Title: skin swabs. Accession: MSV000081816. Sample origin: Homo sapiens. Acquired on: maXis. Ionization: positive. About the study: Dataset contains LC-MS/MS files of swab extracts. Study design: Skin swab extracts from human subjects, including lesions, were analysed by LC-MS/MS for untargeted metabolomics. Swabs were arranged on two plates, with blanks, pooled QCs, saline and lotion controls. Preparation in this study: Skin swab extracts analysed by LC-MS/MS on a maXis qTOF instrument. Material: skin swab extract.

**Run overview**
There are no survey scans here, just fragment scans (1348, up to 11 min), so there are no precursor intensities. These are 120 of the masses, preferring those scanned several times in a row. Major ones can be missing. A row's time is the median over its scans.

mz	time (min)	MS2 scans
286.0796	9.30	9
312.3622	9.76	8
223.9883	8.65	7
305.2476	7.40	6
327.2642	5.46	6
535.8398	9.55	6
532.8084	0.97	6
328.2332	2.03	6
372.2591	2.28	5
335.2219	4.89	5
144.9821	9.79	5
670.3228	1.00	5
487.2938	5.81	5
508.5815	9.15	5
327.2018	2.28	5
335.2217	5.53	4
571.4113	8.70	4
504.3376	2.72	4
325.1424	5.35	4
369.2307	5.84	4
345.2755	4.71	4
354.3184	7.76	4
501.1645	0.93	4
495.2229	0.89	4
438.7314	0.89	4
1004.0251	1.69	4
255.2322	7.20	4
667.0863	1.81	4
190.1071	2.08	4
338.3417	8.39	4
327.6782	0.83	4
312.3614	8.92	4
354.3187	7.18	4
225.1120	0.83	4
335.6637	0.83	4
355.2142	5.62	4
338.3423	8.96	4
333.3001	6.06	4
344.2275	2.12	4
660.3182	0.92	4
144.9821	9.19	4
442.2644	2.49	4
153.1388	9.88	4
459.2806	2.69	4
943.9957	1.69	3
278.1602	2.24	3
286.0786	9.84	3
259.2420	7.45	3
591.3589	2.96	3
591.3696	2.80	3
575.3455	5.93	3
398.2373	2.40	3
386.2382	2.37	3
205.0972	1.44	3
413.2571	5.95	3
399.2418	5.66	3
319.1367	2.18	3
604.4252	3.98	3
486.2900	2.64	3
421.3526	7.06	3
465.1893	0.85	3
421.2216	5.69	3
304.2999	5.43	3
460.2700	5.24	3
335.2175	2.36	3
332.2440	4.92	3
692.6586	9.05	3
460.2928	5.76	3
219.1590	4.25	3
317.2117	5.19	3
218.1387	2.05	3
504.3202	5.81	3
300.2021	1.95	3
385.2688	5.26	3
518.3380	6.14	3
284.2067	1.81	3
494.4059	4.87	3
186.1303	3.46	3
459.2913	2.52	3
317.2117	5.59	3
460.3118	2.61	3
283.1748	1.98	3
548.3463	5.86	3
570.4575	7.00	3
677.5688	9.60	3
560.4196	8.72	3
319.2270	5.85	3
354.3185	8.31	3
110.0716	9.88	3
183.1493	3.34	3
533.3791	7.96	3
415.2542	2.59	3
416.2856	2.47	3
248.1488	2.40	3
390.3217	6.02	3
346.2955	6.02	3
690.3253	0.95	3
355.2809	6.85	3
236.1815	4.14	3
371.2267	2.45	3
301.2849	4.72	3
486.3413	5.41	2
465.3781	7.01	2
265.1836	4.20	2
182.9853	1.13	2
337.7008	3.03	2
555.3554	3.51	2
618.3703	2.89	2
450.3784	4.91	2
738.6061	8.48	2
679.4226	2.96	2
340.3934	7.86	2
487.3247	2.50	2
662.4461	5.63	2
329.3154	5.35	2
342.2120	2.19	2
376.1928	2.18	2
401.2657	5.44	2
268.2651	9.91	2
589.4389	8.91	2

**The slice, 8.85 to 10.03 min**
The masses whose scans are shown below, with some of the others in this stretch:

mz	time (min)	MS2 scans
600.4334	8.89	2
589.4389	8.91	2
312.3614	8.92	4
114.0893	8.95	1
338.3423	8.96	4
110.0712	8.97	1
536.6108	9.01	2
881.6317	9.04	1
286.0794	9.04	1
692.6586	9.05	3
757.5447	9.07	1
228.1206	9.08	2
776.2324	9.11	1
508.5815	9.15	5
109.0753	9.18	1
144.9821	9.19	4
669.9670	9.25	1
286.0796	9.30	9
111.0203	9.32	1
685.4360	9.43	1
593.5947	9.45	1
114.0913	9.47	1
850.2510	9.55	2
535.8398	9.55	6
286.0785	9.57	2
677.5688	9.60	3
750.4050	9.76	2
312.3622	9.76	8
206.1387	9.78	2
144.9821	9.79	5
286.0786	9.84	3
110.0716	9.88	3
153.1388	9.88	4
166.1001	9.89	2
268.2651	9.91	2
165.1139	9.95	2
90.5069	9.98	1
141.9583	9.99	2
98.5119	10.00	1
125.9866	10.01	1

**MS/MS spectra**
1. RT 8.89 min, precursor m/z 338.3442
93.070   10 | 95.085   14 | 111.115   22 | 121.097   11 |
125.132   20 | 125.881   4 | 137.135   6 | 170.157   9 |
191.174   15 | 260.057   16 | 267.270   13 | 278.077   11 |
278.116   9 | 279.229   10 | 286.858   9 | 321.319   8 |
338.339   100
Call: Ion formula probably C22H44NO+. A better scan would help confirm this.

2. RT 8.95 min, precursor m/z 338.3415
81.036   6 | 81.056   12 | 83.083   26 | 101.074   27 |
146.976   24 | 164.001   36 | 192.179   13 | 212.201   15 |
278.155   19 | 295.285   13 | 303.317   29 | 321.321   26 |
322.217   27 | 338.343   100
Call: Ion formula probably C22H44NO+. A better scan would help confirm this. Much of the strong signal is not assigned to this ion.

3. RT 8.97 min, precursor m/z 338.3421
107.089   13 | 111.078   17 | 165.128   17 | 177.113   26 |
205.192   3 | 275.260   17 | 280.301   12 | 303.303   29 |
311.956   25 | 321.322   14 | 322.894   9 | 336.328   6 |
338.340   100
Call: Tentatively the lipid FA 22:1 amide (C22H43NO, [M+H]+).

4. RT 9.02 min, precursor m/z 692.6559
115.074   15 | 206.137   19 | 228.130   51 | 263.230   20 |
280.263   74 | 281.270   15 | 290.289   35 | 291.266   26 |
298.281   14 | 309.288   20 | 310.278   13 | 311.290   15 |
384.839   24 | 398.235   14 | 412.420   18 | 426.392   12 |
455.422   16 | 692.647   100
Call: Ion formula probably C44H86NO4+.

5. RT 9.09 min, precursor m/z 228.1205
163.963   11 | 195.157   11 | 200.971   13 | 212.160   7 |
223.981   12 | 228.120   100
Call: Ion formula C9H19NNaO4+; adduct and structure open. This ion alone may not settle the call.

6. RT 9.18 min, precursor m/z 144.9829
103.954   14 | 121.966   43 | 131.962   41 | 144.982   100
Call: Probably not a sample metabolite as such: chromium adduct ion, CrC2H7NO3+.

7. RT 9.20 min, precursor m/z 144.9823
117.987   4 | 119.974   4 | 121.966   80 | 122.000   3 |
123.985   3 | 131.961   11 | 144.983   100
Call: Ion formula probably C5H2N2NaS+. A better scan would help confirm this.

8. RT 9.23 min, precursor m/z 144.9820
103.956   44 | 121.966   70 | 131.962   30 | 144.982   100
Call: Probably not a sample metabolite as such: iron adduct ion, FeC3H7NO2+.

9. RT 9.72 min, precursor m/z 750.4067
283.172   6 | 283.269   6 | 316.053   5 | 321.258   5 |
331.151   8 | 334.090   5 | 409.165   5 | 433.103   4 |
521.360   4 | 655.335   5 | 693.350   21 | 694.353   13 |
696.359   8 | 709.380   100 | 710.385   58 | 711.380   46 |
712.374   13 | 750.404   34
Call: Tentative formulas, best first: C39H60NO13+ 0.15. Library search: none.

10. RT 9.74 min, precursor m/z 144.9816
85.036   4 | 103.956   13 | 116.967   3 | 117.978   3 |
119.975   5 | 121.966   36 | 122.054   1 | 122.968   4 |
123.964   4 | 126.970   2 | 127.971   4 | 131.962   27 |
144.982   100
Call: Reads as inorganic or metal-containing ion.

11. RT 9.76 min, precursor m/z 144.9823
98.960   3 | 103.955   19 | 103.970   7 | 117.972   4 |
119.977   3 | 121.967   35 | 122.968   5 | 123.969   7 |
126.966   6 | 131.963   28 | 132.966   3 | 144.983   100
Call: Reads as inorganic or metal-containing ion.

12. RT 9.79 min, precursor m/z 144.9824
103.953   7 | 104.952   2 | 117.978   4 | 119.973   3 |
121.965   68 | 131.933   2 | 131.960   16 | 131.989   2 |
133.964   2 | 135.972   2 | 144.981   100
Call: Reads as inorganic or metal-containing ion.

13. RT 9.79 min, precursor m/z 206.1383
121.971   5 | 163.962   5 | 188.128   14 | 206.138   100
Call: C9H20NO4+; most likely C9H19NO4 as [M+H]+. No structure assigned.
Structure candidates for C9H19NO4 [M+H]+, most likely first: 0.34 Dexpanthenol, CC(C)(CO)C(O)C(=O)NCCCO; 0.04 2-(hydroxymethyl)-6-propylpiperidine-3,4,5-triol, CCCC1NC(CO)C(O)C(O)C1O; 0.62 other
Peak assignments: 206.138 C9H20NO4+ precursor; 188.128 C9H18NO3+ loss of H2O

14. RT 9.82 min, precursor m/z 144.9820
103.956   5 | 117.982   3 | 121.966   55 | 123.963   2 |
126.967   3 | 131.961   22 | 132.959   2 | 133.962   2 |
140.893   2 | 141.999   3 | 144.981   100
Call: Reads as inorganic or metal-containing ion.

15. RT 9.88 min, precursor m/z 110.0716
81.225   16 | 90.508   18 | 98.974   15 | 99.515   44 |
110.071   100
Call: Ion formula probably C5H8N3+. May be an in-source fragment.

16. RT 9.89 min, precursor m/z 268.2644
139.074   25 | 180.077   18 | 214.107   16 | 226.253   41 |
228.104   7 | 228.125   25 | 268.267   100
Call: Ion formula probably C17H34NO+. A better scan would help confirm this.

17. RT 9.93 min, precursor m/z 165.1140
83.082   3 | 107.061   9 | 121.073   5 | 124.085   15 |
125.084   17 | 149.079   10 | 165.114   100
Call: Ion formula C8H13N4+; adduct and structure open. A better scan would help confirm this.

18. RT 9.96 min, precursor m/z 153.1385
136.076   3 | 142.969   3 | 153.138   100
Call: Ion formula probably C9H17N2+. A better scan would help confirm this.

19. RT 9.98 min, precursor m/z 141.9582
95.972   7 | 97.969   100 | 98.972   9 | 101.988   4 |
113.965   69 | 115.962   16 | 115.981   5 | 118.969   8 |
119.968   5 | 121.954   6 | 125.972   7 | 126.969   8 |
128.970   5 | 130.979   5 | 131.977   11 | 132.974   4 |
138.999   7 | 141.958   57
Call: Reads as inorganic or metal-containing ion.

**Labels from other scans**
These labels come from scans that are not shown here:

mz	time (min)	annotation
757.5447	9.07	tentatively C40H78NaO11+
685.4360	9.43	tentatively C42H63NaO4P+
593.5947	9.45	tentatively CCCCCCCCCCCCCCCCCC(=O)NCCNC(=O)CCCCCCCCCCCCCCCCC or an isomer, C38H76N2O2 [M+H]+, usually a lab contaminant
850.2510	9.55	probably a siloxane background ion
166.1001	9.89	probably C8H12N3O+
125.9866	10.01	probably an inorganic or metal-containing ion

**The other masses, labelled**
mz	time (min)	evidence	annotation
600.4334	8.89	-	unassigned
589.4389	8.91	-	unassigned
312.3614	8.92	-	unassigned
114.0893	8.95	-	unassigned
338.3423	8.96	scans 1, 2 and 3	tentatively FA 22:1 amide, C22H43NO [M+H]+, usually a lab contaminant
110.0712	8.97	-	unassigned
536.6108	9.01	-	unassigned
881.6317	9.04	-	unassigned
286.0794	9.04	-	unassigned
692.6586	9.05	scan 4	tentatively C44H86NO4+
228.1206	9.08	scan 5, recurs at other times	probably C9H19NNaO4+ (perhaps background, or a peak's tail)
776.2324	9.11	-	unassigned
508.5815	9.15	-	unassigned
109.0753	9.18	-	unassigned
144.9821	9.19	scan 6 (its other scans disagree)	probably a chromium adduct ion
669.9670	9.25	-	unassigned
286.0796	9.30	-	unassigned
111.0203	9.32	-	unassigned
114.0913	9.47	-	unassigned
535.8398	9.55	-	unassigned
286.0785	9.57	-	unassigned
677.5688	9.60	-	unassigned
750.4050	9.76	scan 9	unassigned
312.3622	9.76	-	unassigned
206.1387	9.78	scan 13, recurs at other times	probably C9H19NO4 [M+H]+ (perhaps background, or a peak's tail)
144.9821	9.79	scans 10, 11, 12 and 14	probably an inorganic or metal-containing ion
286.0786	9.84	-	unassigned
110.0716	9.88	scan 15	tentatively C5H8N3+
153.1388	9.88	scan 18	tentatively C9H17N2+
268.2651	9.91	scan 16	tentatively C17H34NO+
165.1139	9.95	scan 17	probably C8H13N4+
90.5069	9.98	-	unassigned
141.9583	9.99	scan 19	probably an inorganic or metal-containing ion
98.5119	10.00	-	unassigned